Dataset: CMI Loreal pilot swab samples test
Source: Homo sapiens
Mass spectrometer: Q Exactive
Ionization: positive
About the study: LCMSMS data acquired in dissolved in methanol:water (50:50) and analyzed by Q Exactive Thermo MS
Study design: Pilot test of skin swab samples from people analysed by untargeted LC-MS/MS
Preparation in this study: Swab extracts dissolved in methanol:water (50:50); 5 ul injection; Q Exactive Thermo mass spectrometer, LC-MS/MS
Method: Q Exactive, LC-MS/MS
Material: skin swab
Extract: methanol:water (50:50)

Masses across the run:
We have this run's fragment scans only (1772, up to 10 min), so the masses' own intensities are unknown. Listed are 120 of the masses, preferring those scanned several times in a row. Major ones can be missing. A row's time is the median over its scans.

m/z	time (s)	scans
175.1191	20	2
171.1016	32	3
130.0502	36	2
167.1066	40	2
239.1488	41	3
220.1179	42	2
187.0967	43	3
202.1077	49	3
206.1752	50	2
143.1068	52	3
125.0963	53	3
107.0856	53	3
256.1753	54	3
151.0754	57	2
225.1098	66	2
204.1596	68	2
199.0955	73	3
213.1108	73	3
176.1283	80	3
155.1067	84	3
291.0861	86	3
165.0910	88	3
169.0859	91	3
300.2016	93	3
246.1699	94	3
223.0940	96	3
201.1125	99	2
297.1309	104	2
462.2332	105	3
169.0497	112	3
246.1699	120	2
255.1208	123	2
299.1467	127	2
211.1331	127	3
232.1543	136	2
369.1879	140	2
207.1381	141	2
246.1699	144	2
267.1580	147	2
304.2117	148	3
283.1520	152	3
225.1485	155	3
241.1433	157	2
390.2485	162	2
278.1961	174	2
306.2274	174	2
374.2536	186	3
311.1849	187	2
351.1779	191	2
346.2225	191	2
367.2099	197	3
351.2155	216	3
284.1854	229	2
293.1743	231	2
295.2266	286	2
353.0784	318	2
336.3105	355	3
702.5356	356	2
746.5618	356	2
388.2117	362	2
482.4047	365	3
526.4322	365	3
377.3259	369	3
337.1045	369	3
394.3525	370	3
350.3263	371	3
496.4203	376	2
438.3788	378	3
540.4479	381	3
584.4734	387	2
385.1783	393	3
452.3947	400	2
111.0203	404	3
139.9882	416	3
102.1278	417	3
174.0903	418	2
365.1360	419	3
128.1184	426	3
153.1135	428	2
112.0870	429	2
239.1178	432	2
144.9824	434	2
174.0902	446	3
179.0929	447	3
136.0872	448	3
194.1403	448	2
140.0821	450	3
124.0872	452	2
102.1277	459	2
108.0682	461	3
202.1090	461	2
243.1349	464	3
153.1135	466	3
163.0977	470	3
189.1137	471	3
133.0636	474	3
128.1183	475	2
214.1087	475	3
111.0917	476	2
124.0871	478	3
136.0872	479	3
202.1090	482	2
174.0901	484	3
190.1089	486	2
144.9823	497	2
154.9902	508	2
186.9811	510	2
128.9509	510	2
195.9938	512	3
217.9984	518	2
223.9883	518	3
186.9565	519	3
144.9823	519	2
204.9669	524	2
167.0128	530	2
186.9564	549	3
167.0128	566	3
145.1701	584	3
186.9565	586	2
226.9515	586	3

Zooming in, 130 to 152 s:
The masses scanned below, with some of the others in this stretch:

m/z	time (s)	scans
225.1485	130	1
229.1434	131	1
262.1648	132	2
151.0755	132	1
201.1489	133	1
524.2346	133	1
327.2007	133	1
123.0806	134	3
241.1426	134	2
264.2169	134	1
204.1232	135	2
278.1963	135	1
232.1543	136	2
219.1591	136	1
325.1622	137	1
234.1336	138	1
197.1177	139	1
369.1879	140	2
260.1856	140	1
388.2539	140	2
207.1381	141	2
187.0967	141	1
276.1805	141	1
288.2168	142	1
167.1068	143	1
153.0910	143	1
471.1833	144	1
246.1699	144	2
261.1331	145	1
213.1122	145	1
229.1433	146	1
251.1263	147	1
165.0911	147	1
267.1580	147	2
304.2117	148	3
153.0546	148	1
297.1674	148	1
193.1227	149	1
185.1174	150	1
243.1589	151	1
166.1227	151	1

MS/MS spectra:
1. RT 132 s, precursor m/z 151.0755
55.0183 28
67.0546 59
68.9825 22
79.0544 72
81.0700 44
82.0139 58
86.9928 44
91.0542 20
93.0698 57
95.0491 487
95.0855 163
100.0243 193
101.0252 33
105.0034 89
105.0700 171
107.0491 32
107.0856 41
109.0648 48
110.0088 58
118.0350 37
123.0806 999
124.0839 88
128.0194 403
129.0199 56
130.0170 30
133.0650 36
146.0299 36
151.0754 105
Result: Ion formula C9H11O2+; adduct and structure open. Estimated probability 0.96.
Assigned peaks:
- 67.0546 C5H7+ (loss of C4H4O2)
- 79.0544 C6H7+ (loss of C3H4O2)
- 81.0700 C6H9+ (loss of C3H2O2)
- 93.0698 C7H9+ (loss of C2H2O2)
- 95.0491 C6H7O+ (loss of C3H4O)
- 95.0855 C7H11+ (loss of C2O2)
- 105.0700 C8H9+ (loss of CH2O2)
- 107.0856 C8H11+ (loss of CO2)
- 109.0648 C7H9O+ (loss of C2H2O)
- 123.0806 C8H11O+ (loss of CO)
- 151.0754 C9H11O2+ (precursor)

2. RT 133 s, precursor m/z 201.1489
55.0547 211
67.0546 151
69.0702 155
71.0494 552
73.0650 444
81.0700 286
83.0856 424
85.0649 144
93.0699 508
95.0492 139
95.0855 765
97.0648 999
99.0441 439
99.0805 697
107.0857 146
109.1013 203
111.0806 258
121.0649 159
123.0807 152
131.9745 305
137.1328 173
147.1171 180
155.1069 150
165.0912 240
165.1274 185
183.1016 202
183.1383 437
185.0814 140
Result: Ion formula C11H21O3+; adduct and structure open. Estimated probability 1.00.
Assigned peaks:
- 55.0547 C4H7+ (loss of C7H14O3)
- 67.0546 C5H7+ (loss of C6H14O3)
- 69.0702 C5H9+ (loss of C6H12O3)
- 71.0494 C4H7O+ (loss of C7H14O2)
- 73.0650 C4H9O+ (loss of C7H12O2)
- 81.0700 C6H9+ (loss of C5H12O3)
- 83.0856 C6H11+ (loss of C5H10O3)
- 85.0649 C5H9O+ (loss of C6H12O2)
- 93.0699 C7H9+
- 95.0492 C6H7O+
- 95.0855 C7H11+ (loss of C4H10O3)
- 97.0648 C6H9O+ (loss of C5H12O2)
- 99.0441 C5H7O2+ (loss of C6H14O)
- 99.0805 C6H11O+ (loss of C5H10O2)
- 107.0857 C8H11+
- 109.1013 C8H13+ (loss of C3H8O3)
- 111.0806 C7H11O+ (loss of C4H10O2)
- 121.0649 C8H9O+
- 123.0807 C8H11O+
- 137.1328 C10H17+ (loss of CH2O2 + H2O)
- 147.1171 C11H15+ (loss of 3 H2O)
- 155.1069 C9H15O2+ (loss of C2H6O)
- 165.1274 C11H17O+ (loss of 2 H2O)
- 183.1383 C11H19O2+ (loss of H2O)

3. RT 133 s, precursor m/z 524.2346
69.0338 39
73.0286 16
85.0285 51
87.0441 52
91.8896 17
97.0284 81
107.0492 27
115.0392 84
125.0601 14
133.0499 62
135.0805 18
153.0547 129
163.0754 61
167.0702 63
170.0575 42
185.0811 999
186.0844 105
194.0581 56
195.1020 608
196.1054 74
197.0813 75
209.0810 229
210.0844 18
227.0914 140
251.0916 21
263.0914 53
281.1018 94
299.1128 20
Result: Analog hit: Kelampayoside A | COc1cc(OC2OC(COC3OCC(O)(CO)C3O)C(O)C(O)C2O)cc(OC)c1OC | [M+NH4]+ | delta +28.0313 | +C2H4. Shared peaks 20, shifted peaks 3. Formula C22H34O13, [M+NH4]+. The scaffold is a hypothesis.
Assigned peaks:
- 69.0338 C4H5O+
- 85.0285 C4H5O2+
- 87.0441 C4H7O2+
- 97.0284 C5H5O2+
- 115.0392 C5H7O3+
- 125.0601 C7H9O2+
- 133.0499 C5H9O4+
- 153.0547 C8H9O3+
- 167.0702 C9H11O3+
- 185.0811 C9H13O4+
- 195.1020 C11H15O3+
- 197.0813 C10H13O4+
- 209.0810 C11H13O4+
- 227.0914 C11H15O5+
- 251.0916 C13H15O5+
- 263.0914 C14H15O5+
- 281.1018 C14H17O6+
- 299.1128 C14H19O7+

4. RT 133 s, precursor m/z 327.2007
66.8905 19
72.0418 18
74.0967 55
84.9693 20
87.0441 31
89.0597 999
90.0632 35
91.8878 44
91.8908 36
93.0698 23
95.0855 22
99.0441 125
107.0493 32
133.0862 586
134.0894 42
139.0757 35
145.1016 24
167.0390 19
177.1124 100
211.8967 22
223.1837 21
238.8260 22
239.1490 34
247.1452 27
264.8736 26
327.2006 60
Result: Best structure, with high confidence: heptaethylene glycol, OCCOCCOCCOCCOCCOCCOCCO (C14H30O8, [M+H]+). Estimated probability 0.97.
Candidates for C14H30O8 [M+H]+, with the chance of each:
- heptaethylene glycol, OCCOCCOCCOCCOCCOCCOCCO, p=97%
- not listed, p=3%
Assigned peaks:
- 89.0597 C4H9O2+ (*CCOCCO)
- 99.0441 C5H7O2+
- 133.0862 C6H13O3+ (*CCOCCOCCO)
- 177.1124 C8H17O4+ (*CCOCCOCCOCCO)
- 327.2006 C14H31O8+ (precursor)

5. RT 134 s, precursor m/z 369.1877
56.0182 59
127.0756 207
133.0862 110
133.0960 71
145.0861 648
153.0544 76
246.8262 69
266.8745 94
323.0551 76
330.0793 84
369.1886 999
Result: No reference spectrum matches. Candidate ion formulas, none certain: C17H30NaO7+ 0.08. Low-mass fragments fit 153.0544 C8H9O3+, 145.0861 C7H13O3+, 133.0862 C6H13O3+, 127.0756 C7H11O2+. Commonly read as 133.0862 (polyethylene glycol unit), though other structures fit.

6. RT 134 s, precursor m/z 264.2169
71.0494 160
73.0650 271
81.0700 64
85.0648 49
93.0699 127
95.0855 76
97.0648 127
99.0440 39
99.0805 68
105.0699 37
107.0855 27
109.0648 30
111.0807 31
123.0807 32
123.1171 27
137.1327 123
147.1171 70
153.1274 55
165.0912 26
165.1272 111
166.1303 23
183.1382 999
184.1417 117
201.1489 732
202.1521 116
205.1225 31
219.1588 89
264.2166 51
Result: Ion formula C13H30NO4+; adduct and structure open. Estimated probability 0.91.
Assigned peaks:
- 71.0494 C4H7O+
- 73.0650 C4H9O+ (loss of C9H21NO3)
- 81.0700 C6H9+
- 85.0648 C5H9O+
- 93.0699 C7H9+
- 95.0855 C7H11+
- 97.0648 C6H9O+
- 99.0805 C6H11O+
- 137.1327 C10H17+
- 147.1171 C11H15+
- 153.1274 C10H17O+
- 165.1272 C11H17O+
- 183.1382 C11H19O2+
- 201.1489 C11H21O3+
- 219.1588 C11H23O4+ (loss of C2H7N)
- 264.2166 C13H30NO4+ (precursor)

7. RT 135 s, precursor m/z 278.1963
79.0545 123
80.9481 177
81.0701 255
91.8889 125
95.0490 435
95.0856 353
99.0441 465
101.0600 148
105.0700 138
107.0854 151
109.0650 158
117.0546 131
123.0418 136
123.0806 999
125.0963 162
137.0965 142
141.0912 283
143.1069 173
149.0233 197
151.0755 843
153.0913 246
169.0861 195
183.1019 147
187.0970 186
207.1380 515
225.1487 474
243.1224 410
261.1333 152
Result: Ion formula C13H28NO5+; adduct and structure open. Another ion of the same compound would help confirm this. Estimated probability 0.92.
Assigned peaks:
- 79.0545 C6H7+
- 81.0701 C6H9+
- 95.0490 C6H7O+
- 95.0856 C7H11+
- 99.0441 C5H7O2+
- 101.0600 C5H9O2+ (loss of C8H19NO3)
- 105.0700 C8H9+
- 107.0854 C8H11+
- 109.0650 C7H9O+
- 117.0546 C5H9O3+ (loss of C8H19NO2)
- 123.0806 C8H11O+
- 125.0963 C8H13O+
- 137.0965 C9H13O+
- 141.0912 C8H13O2+
- 143.1069 C8H15O2+ (loss of C5H13NO3)
- 151.0755 C9H11O2+
- 183.1019 C10H15O3+
- 207.1380 C13H19O2+
- 225.1487 C13H21O3+ (loss of 2 H2O + NH3)

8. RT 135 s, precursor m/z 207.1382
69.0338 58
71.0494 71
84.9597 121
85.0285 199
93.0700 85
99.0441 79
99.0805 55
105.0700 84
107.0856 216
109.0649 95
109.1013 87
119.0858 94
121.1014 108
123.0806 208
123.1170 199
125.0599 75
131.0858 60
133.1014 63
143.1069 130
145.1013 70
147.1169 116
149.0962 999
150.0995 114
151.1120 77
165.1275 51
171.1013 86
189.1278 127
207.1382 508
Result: Ion formula C13H19O2+; adduct and structure open. Estimated probability 1.00.
Assigned peaks:
- 69.0338 C4H5O+ (loss of C9H14O)
- 71.0494 C4H7O+ (loss of C9H12O)
- 85.0285 C4H5O2+ (loss of C9H14)
- 93.0700 C7H9+ (loss of C6H10O2)
- 99.0441 C5H7O2+ (loss of C8H12)
- 99.0805 C6H11O+ (loss of C7H8O)
- 105.0700 C8H9+ (loss of C5H10O2)
- 107.0856 C8H11+ (loss of C5H8O2)
- 109.0649 C7H9O+ (loss of C6H10O)
- 109.1013 C8H13+ (loss of C5H6O2)
- 119.0858 C9H11+ (loss of C4H8O2)
- 121.1014 C9H13+ (loss of C4H6O2)
- 123.0806 C8H11O+ (loss of C5H8O)
- 123.1170 C9H15+ (loss of C4H4O2)
- 125.0599 C7H9O2+ (loss of C6H10)
- 131.0858 C10H11+ (loss of C3H8O2)
- 133.1014 C10H13+ (loss of C3H6O2)
- 143.1069 C8H15O2+ (loss of C5H4)
- 145.1013 C11H13+ (loss of C2H6O2)
- 147.1169 C11H15+ (loss of C2H4O2)
- 149.0962 C10H13O+ (loss of C3H6O)
- 151.1120 C10H15O+ (loss of C3H4O)
- 165.1275 C11H17O+ (loss of C2H2O)
- 189.1278 C13H17O+ (loss of H2O)
- 207.1382 C13H19O2+ (precursor)

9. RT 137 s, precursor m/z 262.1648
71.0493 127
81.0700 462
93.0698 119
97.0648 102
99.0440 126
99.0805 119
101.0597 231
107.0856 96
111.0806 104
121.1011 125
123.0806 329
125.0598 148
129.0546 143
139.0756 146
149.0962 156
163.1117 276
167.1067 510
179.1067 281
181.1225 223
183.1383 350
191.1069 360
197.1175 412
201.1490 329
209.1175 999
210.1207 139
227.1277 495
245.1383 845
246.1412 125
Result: Likely formula C12H20O5 ([M+NH4]+, ion C12H24NO5+). Estimated probability 0.97.
Assigned peaks:
- 71.0493 C4H7O+ (loss of C8H17NO4)
- 81.0700 C6H9+ (loss of C6H15NO5)
- 93.0698 C7H9+
- 97.0648 C6H9O+ (loss of C6H15NO4)
- 99.0440 C5H7O2+ (loss of C7H17NO3)
- 99.0805 C6H11O+ (loss of C6H13NO4)
- 101.0597 C5H9O2+ (loss of C7H15NO3)
- 107.0856 C8H11+
- 111.0806 C7H11O+ (loss of C5H13NO4)
- 121.1011 C9H13+
- 123.0806 C8H11O+
- 125.0598 C7H9O2+
- 129.0546 C6H9O3+ (loss of C6H15NO2)
- 139.0756 C8H11O2+
- 149.0962 C10H13O+
- 163.1117 C11H15O+
- 167.1067 C10H15O2+
- 179.1067 C11H15O2+
- 181.1225 C11H17O2+
- 183.1383 C11H19O2+ (loss of CH5NO3)
- 191.1069 C12H15O2+
- 197.1175 C11H17O3+
- 201.1490 C11H21O3+ (loss of CH3NO2)
- 209.1175 C12H17O3+ (loss of 2 H2O + NH3)
- 227.1277 C12H19O4+ (loss of H2O + NH3)
- 245.1383 C12H21O5+ (loss of NH3)

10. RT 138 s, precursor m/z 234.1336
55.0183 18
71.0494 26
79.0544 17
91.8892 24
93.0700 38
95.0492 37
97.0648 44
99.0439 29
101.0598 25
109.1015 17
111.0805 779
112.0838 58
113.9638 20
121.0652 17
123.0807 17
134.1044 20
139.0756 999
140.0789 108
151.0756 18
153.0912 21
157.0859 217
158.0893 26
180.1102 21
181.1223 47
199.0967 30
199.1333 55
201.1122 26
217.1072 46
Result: Likely formula C10H16O5 ([M+NH4]+, ion C10H20NO5+). Estimated probability 0.97.
Assigned peaks:
- 97.0648 C6H9O+ (loss of C4H11NO4)
- 111.0805 C7H11O+ (loss of C3H9NO4)
- 139.0756 C8H11O2+
- 157.0859 C8H13O3+ (loss of C2H7NO2)
- 217.1072 C10H17O5+ (loss of NH3)

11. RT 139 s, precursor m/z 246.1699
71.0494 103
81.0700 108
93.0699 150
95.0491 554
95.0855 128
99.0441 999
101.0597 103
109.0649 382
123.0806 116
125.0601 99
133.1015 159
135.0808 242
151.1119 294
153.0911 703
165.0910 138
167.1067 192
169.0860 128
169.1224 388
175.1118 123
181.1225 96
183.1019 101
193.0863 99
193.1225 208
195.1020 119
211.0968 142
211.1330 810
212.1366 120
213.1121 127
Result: Ion formula C12H24NO4+; adduct and structure open. Estimated probability 1.00.
Assigned peaks:
- 71.0494 C4H7O+ (loss of C8H17NO3)
- 81.0700 C6H9+ (loss of C6H15NO4)
- 93.0699 C7H9+
- 95.0491 C6H7O+
- 95.0855 C7H11+ (loss of C5H13NO4)
- 99.0441 C5H7O2+ (loss of C7H17NO2)
- 101.0597 C5H9O2+ (loss of C7H15NO2)
- 109.0649 C7H9O+
- 123.0806 C8H11O+
- 125.0601 C7H9O2+
- 133.1015 C10H13+
- 135.0808 C9H11O+
- 151.1119 C10H15O+
- 153.0911 C9H13O2+
- 165.0910 C10H13O2+
- 167.1067 C10H15O2+
- 169.0860 C9H13O3+
- 169.1224 C10H17O2+ (loss of C2H7NO2)
- 175.1118 C12H15O+
- 181.1225 C11H17O2+
- 183.1019 C10H15O3+
- 193.1225 C12H17O2+ (loss of 2 H2O + NH3)
- 211.1330 C12H19O3+ (loss of H2O + NH3)

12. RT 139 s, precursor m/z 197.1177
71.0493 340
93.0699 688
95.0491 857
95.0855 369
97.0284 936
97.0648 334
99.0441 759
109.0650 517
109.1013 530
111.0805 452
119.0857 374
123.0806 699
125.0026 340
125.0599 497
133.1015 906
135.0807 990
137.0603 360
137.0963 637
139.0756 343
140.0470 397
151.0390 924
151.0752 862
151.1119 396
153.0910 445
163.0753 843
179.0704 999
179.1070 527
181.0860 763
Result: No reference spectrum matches. No confident formula. Precursor loses H2O to 179.1070, C2H6O to 151.0752, C2H4O2 to 137.0963, CH2O2 + H2O to 133.1015. Low-mass fragments fit 151.1119 C10H15O+, 139.0756 C8H11O2+, 137.0963 C9H13O+, 135.0807 C9H11O+, 133.1015 C10H13+, 125.0599 C7H9O2+, 123.0806 C8H11O+, 119.0857 C9H11+, 111.0805 C7H11O+, 109.1013 C8H13+, 109.0650 C7H9O+, 99.0441 C5H7O2+, 97.0648 C6H9O+, 97.0284 C5H5O2+, 95.0855 C7H11+, 95.0491 C6H7O+, 93.0699 C7H9+, 71.0493 C4H7O+.

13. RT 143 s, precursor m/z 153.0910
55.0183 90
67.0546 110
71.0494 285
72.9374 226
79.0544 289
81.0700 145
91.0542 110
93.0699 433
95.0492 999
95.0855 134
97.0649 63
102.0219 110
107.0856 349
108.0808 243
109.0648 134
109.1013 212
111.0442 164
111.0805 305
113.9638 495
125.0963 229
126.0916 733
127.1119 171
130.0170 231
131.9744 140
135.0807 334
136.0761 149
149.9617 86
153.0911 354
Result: Likely formula C9H12O2 ([M+H]+, ion C9H13O2+). Estimated probability 0.88.
Assigned peaks:
- 55.0183 C3H3O+ (loss of C6H10O)
- 67.0546 C5H7+ (loss of C4H6O2)
- 71.0494 C4H7O+ (loss of C5H6O)
- 79.0544 C6H7+ (loss of C3H6O2)
- 81.0700 C6H9+ (loss of C3H4O2)
- 91.0542 C7H7+ (loss of C2H6O2)
- 93.0699 C7H9+ (loss of C2H4O2)
- 95.0492 C6H7O+ (loss of C3H6O)
- 95.0855 C7H11+ (loss of C2H2O2)
- 97.0649 C6H9O+ (loss of C3H4O)
- 107.0856 C8H11+ (loss of CH2O2)
- 109.0648 C7H9O+ (loss of C2H4O)
- 109.1013 C8H13+ (loss of CO2)
- 111.0442 C6H7O2+ (loss of C3H6)
- 111.0805 C7H11O+ (loss of C2H2O)
- 125.0963 C8H13O+ (loss of CO)
- 135.0807 C9H11O+ (loss of H2O)
- 153.0911 C9H13O2+ (precursor)

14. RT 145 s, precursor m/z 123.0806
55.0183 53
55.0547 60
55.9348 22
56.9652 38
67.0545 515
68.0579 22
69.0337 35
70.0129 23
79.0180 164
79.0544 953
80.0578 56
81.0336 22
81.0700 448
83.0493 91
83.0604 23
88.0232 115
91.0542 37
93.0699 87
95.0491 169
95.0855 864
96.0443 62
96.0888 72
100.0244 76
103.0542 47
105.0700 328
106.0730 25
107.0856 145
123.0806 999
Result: Ion formula C8H11O+; adduct and structure open. Estimated probability 1.00.
Assigned peaks:
- 55.0183 C3H3O+ (loss of C5H8)
- 55.0547 C4H7+ (loss of C4H4O)
- 67.0545 C5H7+ (loss of C3H4O)
- 79.0180 C5H3O+ (loss of C3H8)
- 79.0544 C6H7+ (loss of C2H4O)
- 81.0700 C6H9+ (loss of C2H2O)
- 83.0493 C5H7O+ (loss of C3H4)
- 93.0699 C7H9+ (loss of CH2O)
- 95.0491 C6H7O+ (loss of C2H4)
- 95.0855 C7H11+ (loss of CO)
- 105.0700 C8H9+ (loss of H2O)
- 123.0806 C8H11O+ (precursor)

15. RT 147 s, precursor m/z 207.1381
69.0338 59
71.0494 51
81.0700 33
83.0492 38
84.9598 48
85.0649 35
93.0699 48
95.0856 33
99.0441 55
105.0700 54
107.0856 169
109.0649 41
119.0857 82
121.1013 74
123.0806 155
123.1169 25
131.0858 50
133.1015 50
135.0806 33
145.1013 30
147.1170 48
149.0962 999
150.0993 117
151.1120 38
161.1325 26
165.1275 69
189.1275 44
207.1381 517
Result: Ion formula C13H19O2+; adduct and structure open. Estimated probability 1.00.
Assigned peaks:
- 69.0338 C4H5O+ (loss of C9H14O)
- 71.0494 C4H7O+ (loss of C9H12O)
- 93.0699 C7H9+ (loss of C6H10O2)
- 99.0441 C5H7O2+ (loss of C8H12)
- 105.0700 C8H9+ (loss of C5H10O2)
- 107.0856 C8H11+ (loss of C5H8O2)
- 109.0649 C7H9O+ (loss of C6H10O)
- 119.0857 C9H11+ (loss of C4H8O2)
- 121.1013 C9H13+ (loss of C4H6O2)
- 123.0806 C8H11O+ (loss of C5H8O)
- 131.0858 C10H11+ (loss of C3H8O2)
- 133.1015 C10H13+ (loss of C3H6O2)
- 147.1170 C11H15+ (loss of C2H4O2)
- 149.0962 C10H13O+ (loss of C3H6O)
- 165.1275 C11H17O+ (loss of C2H2O)
- 189.1275 C13H17O+ (loss of H2O)
- 207.1381 C13H19O2+ (precursor)

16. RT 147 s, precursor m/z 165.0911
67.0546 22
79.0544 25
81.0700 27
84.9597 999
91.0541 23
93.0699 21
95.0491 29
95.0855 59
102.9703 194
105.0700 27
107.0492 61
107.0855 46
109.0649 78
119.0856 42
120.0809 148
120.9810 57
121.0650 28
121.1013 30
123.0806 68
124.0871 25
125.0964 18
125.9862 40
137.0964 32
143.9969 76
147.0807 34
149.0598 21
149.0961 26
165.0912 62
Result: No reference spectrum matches. No confident formula. Low-mass fragments fit 123.0806 C8H11O+, 120.0809 C8H10N+, 109.0649 C7H9O+, 107.0492 C7H7O+, 95.0855 C7H11+.

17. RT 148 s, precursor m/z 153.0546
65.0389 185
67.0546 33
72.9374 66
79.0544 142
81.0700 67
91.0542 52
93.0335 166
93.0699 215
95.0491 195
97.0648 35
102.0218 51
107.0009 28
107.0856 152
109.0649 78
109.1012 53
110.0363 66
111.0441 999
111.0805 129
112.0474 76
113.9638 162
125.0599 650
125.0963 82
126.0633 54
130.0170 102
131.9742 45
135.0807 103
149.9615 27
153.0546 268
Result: Likely formula C8H8O3 ([M+H]+, ion C8H9O3+). Estimated probability 0.71.
Candidates for C8H8O3 [M+H]+, with the chance of each:
- Vanillin, COc1cc(C=O)ccc1O, p=12%
- not listed, p=88%
Assigned peaks:
- 65.0389 C5H5+ (loss of C3H4O3)
- 79.0544 C6H7+ (loss of C2H2O3)
- 81.0700 C6H9+ (loss of C2O3)
- 91.0542 C7H7+ (loss of CH2O3)
- 93.0335 C6H5O+ (loss of C2H4O2)
- 95.0491 C6H7O+ (loss of C2H2O2)
- 109.0649 C7H9O+ (loss of CO2)
- 111.0441 C6H7O2+ (loss of C2H2O)
- 125.0599 C7H9O2+ (loss of CO)
- 153.0546 C8H9O3+ (precursor)

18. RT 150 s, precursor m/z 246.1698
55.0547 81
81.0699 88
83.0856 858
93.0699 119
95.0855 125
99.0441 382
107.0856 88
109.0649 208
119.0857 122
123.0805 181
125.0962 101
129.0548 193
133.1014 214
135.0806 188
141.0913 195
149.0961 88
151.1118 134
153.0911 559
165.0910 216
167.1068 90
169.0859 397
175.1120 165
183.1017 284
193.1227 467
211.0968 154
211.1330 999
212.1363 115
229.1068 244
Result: Ion formula C12H24NO4+; adduct and structure open. Estimated probability 1.00.
Assigned peaks:
- 55.0547 C4H7+ (loss of C8H17NO4)
- 81.0699 C6H9+ (loss of C6H15NO4)
- 83.0856 C6H11+ (loss of C6H13NO4)
- 93.0699 C7H9+
- 95.0855 C7H11+ (loss of C5H13NO4)
- 99.0441 C5H7O2+ (loss of C7H17NO2)
- 107.0856 C8H11+
- 109.0649 C7H9O+
- 119.0857 C9H11+
- 123.0805 C8H11O+
- 125.0962 C8H13O+ (loss of C4H11NO3)
- 129.0548 C6H9O3+ (loss of C6H15NO)
- 133.1014 C10H13+
- 135.0806 C9H11O+
- 141.0913 C8H13O2+ (loss of C4H11NO2)
- 149.0961 C10H13O+
- 151.1118 C10H15O+
- 153.0911 C9H13O2+
- 165.0910 C10H13O2+
- 167.1068 C10H15O2+
- 169.0859 C9H13O3+
- 175.1120 C12H15O+
- 183.1017 C10H15O3+
- 193.1227 C12H17O2+ (loss of 2 H2O + NH3)
- 211.1330 C12H19O3+ (loss of H2O + NH3)

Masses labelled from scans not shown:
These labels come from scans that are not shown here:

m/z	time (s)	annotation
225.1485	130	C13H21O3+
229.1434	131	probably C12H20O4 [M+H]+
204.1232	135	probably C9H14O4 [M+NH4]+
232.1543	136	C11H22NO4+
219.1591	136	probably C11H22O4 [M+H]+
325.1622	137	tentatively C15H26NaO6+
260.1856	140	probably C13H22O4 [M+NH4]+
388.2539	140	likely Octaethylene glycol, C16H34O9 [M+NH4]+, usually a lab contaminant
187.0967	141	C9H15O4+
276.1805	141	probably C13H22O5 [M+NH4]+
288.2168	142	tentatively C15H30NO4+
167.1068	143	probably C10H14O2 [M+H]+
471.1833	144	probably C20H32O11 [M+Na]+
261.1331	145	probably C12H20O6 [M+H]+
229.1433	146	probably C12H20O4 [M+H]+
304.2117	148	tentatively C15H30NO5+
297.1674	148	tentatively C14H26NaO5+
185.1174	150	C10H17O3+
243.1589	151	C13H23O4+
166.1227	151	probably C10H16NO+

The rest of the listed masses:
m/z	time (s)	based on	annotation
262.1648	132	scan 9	probably C12H20O5 [M+NH4]+
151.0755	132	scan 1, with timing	probably [M+H-2H2O]+ of the molecule that gives 204.1232 (C9H14O4)
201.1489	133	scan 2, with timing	probably [M+H-H2O]+ of the molecule that gives 219.1591 (C11H22O4)
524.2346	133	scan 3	probably C22H34O13 [M+NH4]+
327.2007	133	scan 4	heptaethylene glycol, C14H30O8 [M+H]+, usually a lab contaminant
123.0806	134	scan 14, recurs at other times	C8H11O+ (perhaps background, or a peak's tail)
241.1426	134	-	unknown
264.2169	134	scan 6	C13H30NO4+
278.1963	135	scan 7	probably C13H28NO5+
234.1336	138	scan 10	probably C10H16O5 [M+NH4]+
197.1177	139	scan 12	unknown
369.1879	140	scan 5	unknown
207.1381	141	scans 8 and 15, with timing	probably [M+H-2H2O]+ of the molecule that gives 260.1856 (C13H22O4)
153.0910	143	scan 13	probably C9H12O2 [M+H]+
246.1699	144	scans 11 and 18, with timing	probably [M+NH4]+ of the molecule that gives 229.1433 (C12H20O4)
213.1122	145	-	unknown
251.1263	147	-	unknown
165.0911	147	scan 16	unknown
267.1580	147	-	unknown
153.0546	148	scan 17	probably C8H8O3 [M+H]+
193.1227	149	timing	probably [M+H-2H2O]+ of the molecule that gives 229.1433 (C12H20O4)

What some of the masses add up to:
- At 135 s, 2 masses probably come from one molecule, C9H14O4: 204.1232 [M+NH4]+ and 151.0755 [M+H-2H2O]+.
- At 136 s, 2 masses probably come from one molecule, C11H22O4: 219.1591 [M+H]+ and 201.1489 [M+H-H2O]+.
- At 140 s, 2 masses probably come from one molecule, C13H22O4: 260.1856 [M+NH4]+ and 207.1381 [M+H-2H2O]+.
- At 146 s, 3 masses probably come from one molecule, C12H20O4: 229.1433 [M+H]+, 246.1699 [M+NH4]+ and 193.1227 [M+H-2H2O]+.